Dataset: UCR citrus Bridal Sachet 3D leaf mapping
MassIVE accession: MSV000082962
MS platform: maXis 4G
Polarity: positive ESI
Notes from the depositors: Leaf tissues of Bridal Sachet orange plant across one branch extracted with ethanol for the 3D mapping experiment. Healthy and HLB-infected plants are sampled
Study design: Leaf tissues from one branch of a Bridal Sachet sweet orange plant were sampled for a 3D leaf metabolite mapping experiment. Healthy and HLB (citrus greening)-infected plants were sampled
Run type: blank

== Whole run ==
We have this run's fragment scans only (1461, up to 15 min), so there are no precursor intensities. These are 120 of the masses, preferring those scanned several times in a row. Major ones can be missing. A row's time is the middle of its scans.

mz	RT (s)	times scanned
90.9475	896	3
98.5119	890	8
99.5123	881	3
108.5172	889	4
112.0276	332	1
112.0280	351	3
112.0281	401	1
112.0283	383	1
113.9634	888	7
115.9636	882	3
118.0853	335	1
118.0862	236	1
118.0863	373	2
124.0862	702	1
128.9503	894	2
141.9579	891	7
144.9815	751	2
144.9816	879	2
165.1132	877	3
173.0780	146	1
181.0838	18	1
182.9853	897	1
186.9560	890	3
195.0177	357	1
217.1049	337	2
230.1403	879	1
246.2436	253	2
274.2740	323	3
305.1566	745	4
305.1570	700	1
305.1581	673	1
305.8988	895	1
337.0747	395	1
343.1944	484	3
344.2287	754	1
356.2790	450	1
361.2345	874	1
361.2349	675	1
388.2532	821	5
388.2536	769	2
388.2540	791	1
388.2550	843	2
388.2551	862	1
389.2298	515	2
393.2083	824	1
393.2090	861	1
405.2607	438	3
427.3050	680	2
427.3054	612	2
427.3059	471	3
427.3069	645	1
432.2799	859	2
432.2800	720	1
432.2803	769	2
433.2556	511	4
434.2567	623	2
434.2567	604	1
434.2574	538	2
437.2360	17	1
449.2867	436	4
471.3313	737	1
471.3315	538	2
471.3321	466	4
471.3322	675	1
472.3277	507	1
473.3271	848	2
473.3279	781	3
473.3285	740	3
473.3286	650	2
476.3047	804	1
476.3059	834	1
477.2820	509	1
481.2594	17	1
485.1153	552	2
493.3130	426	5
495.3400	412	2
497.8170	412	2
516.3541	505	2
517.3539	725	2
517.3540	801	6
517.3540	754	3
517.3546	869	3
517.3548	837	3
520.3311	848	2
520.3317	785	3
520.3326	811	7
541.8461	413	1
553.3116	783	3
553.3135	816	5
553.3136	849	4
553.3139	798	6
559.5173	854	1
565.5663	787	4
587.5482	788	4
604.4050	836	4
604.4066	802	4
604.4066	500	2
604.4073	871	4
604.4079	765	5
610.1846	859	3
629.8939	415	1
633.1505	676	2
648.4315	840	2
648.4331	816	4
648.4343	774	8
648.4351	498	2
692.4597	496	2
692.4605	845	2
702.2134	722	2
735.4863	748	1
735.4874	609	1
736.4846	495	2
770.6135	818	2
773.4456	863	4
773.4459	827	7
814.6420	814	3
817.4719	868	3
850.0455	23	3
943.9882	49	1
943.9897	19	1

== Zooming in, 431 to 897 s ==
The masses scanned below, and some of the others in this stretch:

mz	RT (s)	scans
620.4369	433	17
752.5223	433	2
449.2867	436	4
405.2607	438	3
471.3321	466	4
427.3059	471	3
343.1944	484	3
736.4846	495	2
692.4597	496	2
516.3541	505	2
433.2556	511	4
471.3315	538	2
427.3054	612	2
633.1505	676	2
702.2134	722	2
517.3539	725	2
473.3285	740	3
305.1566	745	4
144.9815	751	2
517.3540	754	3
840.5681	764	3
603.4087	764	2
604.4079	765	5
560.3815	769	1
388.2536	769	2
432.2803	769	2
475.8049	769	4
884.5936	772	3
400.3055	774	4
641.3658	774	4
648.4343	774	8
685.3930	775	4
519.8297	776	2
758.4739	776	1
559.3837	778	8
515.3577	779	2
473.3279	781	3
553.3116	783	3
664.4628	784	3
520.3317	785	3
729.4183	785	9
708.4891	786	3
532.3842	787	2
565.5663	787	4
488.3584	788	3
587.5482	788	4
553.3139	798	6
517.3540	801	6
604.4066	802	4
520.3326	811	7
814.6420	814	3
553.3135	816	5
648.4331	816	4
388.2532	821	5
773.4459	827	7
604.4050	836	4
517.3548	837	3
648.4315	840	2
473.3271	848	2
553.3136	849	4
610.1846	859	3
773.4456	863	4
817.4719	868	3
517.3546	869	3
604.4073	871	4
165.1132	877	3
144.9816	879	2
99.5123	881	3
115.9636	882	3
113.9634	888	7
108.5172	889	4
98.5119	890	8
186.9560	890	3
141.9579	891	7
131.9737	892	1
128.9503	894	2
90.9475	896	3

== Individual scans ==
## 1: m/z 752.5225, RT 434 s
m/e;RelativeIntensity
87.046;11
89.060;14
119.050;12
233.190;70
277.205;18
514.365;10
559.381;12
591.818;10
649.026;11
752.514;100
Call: Ion formula probably C38H74NO13+. A better scan would help confirm this. Estimated probability 0.75.
Assigned peaks:
  89.060 C4H9O2+
  119.050 C8H7O+
  559.381 C30H55O9+
  752.514 precursor

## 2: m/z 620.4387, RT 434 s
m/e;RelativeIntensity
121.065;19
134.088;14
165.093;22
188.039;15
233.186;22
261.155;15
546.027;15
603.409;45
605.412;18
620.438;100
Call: Composition C32H62NO10+; not identified further. A better scan would help confirm this.

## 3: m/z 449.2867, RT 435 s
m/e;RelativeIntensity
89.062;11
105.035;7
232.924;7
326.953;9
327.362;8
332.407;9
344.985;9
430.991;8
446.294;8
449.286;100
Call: Composition C24H42NaO6+; not identified further. This ion alone may not settle the call.

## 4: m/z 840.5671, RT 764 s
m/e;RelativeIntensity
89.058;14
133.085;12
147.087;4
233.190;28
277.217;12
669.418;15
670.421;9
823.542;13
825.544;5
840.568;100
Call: Likely formula C42H78O15 ([M+NH4]+, ion C42H82NO15+). A better scan would help confirm this. Estimated probability 0.87.
Assigned peaks:
  277.217 C18H29O2+
  823.542 C42H79O15+ (loss of NH3)
  840.568 precursor
Possible structures for C42H78O15 [M+NH4]+ (probability):
  Triton X-100.14, CC(C)(C)CC(C)(C)c1ccc(OCCOCCOCCOCCOCCOCCOCCOCCOCCOCCOCCOCCOCCOCCO)cc1 (0.30)
  CCCCCCCCc1ccc(OCCOCCOCCOCCOCCOCCOCCOCCOCCOCCOCCOCCOCCOCCO)cc1 (0.09)
  other (0.61)

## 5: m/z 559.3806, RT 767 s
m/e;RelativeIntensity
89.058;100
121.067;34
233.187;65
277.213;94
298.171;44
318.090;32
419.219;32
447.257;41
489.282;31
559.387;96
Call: Ion formula probably C30H55O9+. A better scan would help confirm this. Much of the strong signal is not assigned to this ion.

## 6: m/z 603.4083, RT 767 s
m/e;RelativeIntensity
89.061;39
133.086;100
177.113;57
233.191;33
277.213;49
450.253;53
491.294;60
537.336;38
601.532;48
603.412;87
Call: Ion formula probably C32H59O10+. A better scan would help confirm this.

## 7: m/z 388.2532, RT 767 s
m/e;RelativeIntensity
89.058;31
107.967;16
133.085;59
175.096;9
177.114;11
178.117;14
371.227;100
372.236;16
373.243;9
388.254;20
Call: [M+NH4]+ of C16H34O9, probably Octaethylene glycol, OCCOCCOCCOCCOCCOCCOCCOCCO. Estimated probability 0.84. Class: Organooxygen compounds. A better scan would help confirm this.
Assigned peaks:
  175.096 C8H15O4+
  371.227 C16H35O9+ (loss of NH3)
  388.254 precursor
Possible structures for C16H34O9 [M+NH4]+ (probability):
  Octaethylene glycol, OCCOCCOCCOCCOCCOCCOCCOCCO (0.84)
  other (0.16)

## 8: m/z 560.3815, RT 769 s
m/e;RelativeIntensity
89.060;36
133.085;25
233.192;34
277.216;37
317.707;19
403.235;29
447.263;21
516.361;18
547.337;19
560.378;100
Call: Ion formula probably C30H55O9+. What was isolated is the M+1 isotope of that ion.

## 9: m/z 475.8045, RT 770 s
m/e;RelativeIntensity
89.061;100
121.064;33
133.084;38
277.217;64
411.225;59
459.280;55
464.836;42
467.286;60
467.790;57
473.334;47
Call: Not annotated.

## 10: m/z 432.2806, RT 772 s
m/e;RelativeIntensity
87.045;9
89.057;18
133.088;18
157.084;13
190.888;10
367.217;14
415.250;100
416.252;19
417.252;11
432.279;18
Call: [M+NH4]+ of C18H38O10, probably Nonaethylene glycol, OCCOCCOCCOCCOCCOCCOCCOCCOCCO. Estimated probability 0.81. Class: Organooxygen compounds. A better scan would help confirm this.
Assigned peaks:
  87.045 C4H7O2+
  157.084 C8H13O3+
  415.250 C18H39O10+ (loss of NH3)
  432.279 precursor
Possible structures for C18H38O10 [M+NH4]+ (probability):
  Nonaethylene glycol, OCCOCCOCCOCCOCCOCCOCCOCCOCCO (0.81)
  other (0.19)

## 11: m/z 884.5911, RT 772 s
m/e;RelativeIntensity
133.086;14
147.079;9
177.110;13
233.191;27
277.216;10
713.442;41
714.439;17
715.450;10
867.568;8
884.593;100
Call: Neutral losses: NH3 to 867.568.

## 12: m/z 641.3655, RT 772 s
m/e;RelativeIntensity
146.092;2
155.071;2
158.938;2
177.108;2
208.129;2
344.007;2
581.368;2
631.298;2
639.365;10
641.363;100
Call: Composition C32H58KO10+; not identified further. This ion alone may not settle the call.

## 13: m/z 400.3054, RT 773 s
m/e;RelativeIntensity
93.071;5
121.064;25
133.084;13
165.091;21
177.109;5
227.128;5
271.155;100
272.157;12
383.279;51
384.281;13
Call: [M+NH4]+ of C22H38O5; best candidate, uncertain: Triton X-45(n=4), CC(C)(C)CC(C)(C)c1ccc(OCCOCCOCCOCCO)cc1. Estimated probability 0.67. Class: Benzene and substituted derivatives.
Assigned peaks:
  93.071 C7H9+
  121.064 C8H9O+
  227.128 C12H19O4+
  271.155 C14H23O5+
  383.279 C22H39O5+ (loss of NH3)
Possible structures for C22H38O5 [M+NH4]+ (probability):
  Triton X-45(n=4), CC(C)(C)CC(C)(C)c1ccc(OCCOCCOCCOCCO)cc1 (0.67)
  CCCCCC(C)(C)c1ccc(OCCOCCOCCOCCO)cc1 (0.03)
  other (0.30)

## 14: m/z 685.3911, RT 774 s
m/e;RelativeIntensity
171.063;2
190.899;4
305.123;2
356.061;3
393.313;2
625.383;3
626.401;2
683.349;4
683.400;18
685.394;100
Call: Ion formula probably C34H62KO11+. This ion alone may not settle the call.

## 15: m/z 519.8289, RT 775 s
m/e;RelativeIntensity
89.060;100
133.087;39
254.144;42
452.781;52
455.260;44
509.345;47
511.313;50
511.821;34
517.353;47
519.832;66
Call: Fragments with one fitting formula: 89.060 C4H9O2+.

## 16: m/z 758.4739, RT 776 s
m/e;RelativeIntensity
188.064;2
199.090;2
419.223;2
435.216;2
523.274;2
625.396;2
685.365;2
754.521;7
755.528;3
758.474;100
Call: Composition C32H72NO18+; not identified further. This ion alone may not settle the call.

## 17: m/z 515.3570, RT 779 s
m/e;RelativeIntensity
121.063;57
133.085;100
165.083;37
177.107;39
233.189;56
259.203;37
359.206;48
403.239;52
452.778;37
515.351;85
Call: Ion formula probably C28H51O8+. A better scan would help confirm this. Much of the strong signal is not assigned to this ion.

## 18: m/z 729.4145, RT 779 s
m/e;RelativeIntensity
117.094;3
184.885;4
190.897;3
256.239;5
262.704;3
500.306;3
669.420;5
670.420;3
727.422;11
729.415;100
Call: Ion formula probably C39H62NaO11+. A better scan would help confirm this.

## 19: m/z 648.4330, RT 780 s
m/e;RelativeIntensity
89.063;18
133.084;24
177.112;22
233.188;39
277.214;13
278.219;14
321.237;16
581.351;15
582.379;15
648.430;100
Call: Ion formula probably C34H63O11+. What was isolated is the M+1 isotope of that ion.

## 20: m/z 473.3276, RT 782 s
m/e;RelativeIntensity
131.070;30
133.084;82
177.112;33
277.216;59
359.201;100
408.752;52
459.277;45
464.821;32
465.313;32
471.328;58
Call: Ion formula probably C26H47O7+. What was isolated is the M+2 isotope of that ion.

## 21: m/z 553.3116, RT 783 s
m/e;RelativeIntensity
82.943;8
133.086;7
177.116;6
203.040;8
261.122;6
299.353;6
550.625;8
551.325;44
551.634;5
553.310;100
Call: Ion formula probably C28H50KO8+. This ion alone may not settle the call.

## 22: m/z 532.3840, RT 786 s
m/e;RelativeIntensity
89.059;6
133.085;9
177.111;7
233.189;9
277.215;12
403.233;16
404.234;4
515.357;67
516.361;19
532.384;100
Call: [M+NH4]+ of C28H50O8, probably CC(C)(C)CC(C)(C)c1ccc(OCCOCCOCCOCCOCCOCCOCCO)cc1. Estimated probability 0.76. Class: Benzene and substituted derivatives.
Assigned peaks:
  277.215 C18H29O2+
  403.233 C20H35O8+
  515.357 C28H51O8+ (loss of NH3)
  532.384 precursor
Possible structures for C28H50O8 [M+NH4]+ (probability):
  CC(C)(C)CC(C)(C)c1ccc(OCCOCCOCCOCCOCCOCCOCCO)cc1 (0.76)
  CCCCCC(C)(C)c1ccc(OCCOCCOCCOCCOCCOCCOCCO)cc1 (0.04)
  other (0.20)

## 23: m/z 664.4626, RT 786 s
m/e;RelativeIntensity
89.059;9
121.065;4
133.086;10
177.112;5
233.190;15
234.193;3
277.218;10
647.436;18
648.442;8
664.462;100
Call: [M+NH4]+ of C34H62O11; best candidate, uncertain: Oxtoxynol-10, CC(C)(C)CC(C)(C)c1ccc(OCCOCCOCCOCCOCCOCCOCCOCCOCCOCCO)cc1. Estimated probability 0.60. Class: Benzene and substituted derivatives.
Assigned peaks:
  89.059 C4H9O2+
  121.065 C8H9O+
  647.436 C34H63O11+ (loss of NH3)
  664.462 precursor
Possible structures for C34H62O11 [M+NH4]+ (probability):
  Oxtoxynol-10, CC(C)(C)CC(C)(C)c1ccc(OCCOCCOCCOCCOCCOCCOCCOCCOCCOCCO)cc1 (0.60)
  CCCCCCCCc1ccc(OCCOCCOCCOCCOCCOCCOCCOCCOCCOCCO)cc1 (0.10)
  CCCCCC(C)(C)c1ccc(OCCOCCOCCOCCOCCOCCOCCOCCOCCOCCO)cc1 (0.04)
  other (0.26)

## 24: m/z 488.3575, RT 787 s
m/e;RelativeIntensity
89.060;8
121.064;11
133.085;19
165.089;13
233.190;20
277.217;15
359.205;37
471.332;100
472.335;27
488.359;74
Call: [M+NH4]+ of C26H46O7, probably CC(C)(C)CC(C)(C)c1ccc(OCCOCCOCCOCCOCCOCCO)cc1. Estimated probability 0.77. Class: Benzene and substituted derivatives.
Assigned peaks:
  121.064 C8H9O+
  359.205 C18H31O7+
  471.332 C26H47O7+ (loss of NH3)
  488.359 precursor
Possible structures for C26H46O7 [M+NH4]+ (probability):
  CC(C)(C)CC(C)(C)c1ccc(OCCOCCOCCOCCOCCOCCO)cc1 (0.77)
  other (0.23)

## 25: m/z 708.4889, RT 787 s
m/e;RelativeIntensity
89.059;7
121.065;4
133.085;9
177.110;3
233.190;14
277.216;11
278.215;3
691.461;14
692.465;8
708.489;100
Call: [M+NH4]+ of C36H66O12; best candidate, uncertain: Octoxynol-11, CC(C)(C)CC(C)(C)c1ccc(OCCOCCOCCOCCOCCOCCOCCOCCOCCOCCOCCO)cc1. Estimated probability 0.51.
Assigned peaks:
  89.059 C4H9O2+
  121.065 C8H9O+
  277.216 C18H29O2+
  691.461 C36H67O12+ (loss of NH3)
  708.489 precursor
Possible structures for C36H66O12 [M+NH4]+ (probability):
  Octoxynol-11, CC(C)(C)CC(C)(C)c1ccc(OCCOCCOCCOCCOCCOCCOCCOCCOCCOCCOCCO)cc1 (0.51)
  CCCCCCCCc1ccc(OCCOCCOCCOCCOCCOCCOCCOCCOCCOCCOCCO)cc1 (0.11)
  other (0.38)

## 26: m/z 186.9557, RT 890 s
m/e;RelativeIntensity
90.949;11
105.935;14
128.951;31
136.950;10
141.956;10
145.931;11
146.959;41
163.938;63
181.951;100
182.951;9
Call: Reads as inorganic or metal-containing ion. Estimated probability 0.80.

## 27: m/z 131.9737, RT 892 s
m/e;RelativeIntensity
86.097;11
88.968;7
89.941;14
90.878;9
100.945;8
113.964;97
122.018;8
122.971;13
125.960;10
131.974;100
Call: Reads as inorganic or metal-containing ion. Estimated probability 0.80.

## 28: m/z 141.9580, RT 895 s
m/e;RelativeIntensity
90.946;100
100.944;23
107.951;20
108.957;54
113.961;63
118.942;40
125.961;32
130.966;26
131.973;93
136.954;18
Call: Reads as inorganic or metal-containing ion. Estimated probability 0.80.

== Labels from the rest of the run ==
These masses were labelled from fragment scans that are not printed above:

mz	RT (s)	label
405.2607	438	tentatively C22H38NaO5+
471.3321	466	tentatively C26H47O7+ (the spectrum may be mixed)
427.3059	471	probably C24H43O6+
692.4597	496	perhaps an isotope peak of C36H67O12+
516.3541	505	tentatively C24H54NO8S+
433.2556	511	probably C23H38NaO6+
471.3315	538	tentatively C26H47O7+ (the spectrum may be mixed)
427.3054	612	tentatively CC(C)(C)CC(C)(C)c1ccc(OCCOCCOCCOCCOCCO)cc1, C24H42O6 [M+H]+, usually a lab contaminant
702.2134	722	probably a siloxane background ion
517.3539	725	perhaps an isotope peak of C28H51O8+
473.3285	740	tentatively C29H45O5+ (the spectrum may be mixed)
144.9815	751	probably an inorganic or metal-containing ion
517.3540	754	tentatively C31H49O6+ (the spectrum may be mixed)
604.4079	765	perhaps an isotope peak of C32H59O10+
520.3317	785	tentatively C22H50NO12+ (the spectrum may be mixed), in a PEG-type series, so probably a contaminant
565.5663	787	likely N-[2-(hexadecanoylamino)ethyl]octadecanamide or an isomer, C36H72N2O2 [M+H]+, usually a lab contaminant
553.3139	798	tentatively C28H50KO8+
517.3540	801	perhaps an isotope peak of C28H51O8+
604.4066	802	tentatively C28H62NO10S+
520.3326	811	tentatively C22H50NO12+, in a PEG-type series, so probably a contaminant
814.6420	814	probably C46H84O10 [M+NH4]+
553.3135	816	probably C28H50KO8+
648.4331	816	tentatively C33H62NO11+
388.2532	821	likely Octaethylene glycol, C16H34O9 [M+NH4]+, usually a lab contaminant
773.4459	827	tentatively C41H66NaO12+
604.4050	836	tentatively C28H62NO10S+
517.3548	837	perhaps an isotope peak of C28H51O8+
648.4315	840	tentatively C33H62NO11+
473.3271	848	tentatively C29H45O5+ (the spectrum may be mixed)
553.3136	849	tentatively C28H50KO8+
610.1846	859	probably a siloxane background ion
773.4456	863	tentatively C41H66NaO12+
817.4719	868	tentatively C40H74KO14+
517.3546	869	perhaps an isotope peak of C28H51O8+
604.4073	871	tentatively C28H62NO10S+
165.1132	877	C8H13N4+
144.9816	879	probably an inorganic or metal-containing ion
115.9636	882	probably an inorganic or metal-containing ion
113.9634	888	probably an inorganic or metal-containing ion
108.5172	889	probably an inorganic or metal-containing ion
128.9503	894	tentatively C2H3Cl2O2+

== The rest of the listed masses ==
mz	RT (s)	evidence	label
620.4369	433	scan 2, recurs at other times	probably C32H62NO10+ (perhaps background, or a peak's tail)
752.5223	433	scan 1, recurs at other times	tentatively C38H74NO13+ (perhaps background, or a peak's tail)
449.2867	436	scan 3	probably C24H42NaO6+
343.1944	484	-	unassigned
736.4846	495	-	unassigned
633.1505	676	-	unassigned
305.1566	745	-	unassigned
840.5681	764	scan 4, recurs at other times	probably C42H78O15 [M+NH4]+ (perhaps background, or a peak's tail)
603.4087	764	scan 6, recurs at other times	tentatively C32H59O10+ (perhaps background, or a peak's tail)
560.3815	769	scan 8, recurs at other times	perhaps an isotope peak of C30H55O9+ (perhaps background, or a peak's tail)
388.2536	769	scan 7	likely Octaethylene glycol, C16H34O9 [M+NH4]+, usually a lab contaminant
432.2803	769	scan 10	likely Nonaethylene glycol, C18H38O10 [M+NH4]+, usually a lab contaminant
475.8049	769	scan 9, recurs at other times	unassigned (perhaps background, or a peak's tail)
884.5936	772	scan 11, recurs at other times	unassigned (perhaps background, or a peak's tail)
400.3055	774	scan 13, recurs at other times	tentatively Triton X-45(n=4), C22H38O5 [M+NH4]+, usually a lab contaminant (perhaps background, or a peak's tail)
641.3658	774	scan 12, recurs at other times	probably C32H58KO10+ (perhaps background, or a peak's tail)
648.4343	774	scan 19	perhaps an isotope peak of C34H63O11+
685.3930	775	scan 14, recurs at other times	tentatively C34H62KO11+ (perhaps background, or a peak's tail)
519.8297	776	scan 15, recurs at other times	unassigned (perhaps background, or a peak's tail)
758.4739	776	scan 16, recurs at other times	probably C32H72NO18+ (perhaps background, or a peak's tail)
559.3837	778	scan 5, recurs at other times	tentatively C30H55O9+ (the spectrum may be mixed) (perhaps background, or a peak's tail)
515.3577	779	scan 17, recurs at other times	tentatively C28H51O8+ (the spectrum may be mixed) (perhaps background, or a peak's tail)
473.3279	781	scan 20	perhaps an isotope peak of C26H47O7+
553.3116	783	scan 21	tentatively C28H50KO8+
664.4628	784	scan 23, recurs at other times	tentatively Oxtoxynol-10, C34H62O11 [M+NH4]+, usually a lab contaminant (perhaps background, or a peak's tail)
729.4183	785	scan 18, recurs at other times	tentatively C39H62NaO11+ (perhaps background, or a peak's tail)
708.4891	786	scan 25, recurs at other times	tentatively Octoxynol-11, C36H66O12 [M+NH4]+, usually a lab contaminant (perhaps background, or a peak's tail)
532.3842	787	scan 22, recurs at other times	likely CC(C)(C)CC(C)(C)c1ccc(OCCOCCOCCOCCOCCOCCOCCO)cc1, C28H50O8 [M+NH4]+, usually a lab contaminant (perhaps background, or a peak's tail)
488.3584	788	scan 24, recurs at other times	likely CC(C)(C)CC(C)(C)c1ccc(OCCOCCOCCOCCOCCOCCO)cc1, C26H46O7 [M+NH4]+, usually a lab contaminant (perhaps background, or a peak's tail)
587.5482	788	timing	probably [M+Na]+ of the molecule that gives 565.5663 (likely N-[2-(hexadecanoylamino)ethyl]octadecanamide or an isomer), usually a lab contaminant
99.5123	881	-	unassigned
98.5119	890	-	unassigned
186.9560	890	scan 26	probably an inorganic or metal-containing ion
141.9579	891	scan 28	probably an inorganic or metal-containing ion
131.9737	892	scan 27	probably an inorganic or metal-containing ion
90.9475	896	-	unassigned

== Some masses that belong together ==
- At 787 s, 2 masses probably come from one molecule, likely N-[2-(hexadecanoylamino)ethyl]octadecanamide or an isomer (C36H72N2O2), usually a lab contaminant: 565.5663 [M+H]+ and 587.5482 [M+Na]+.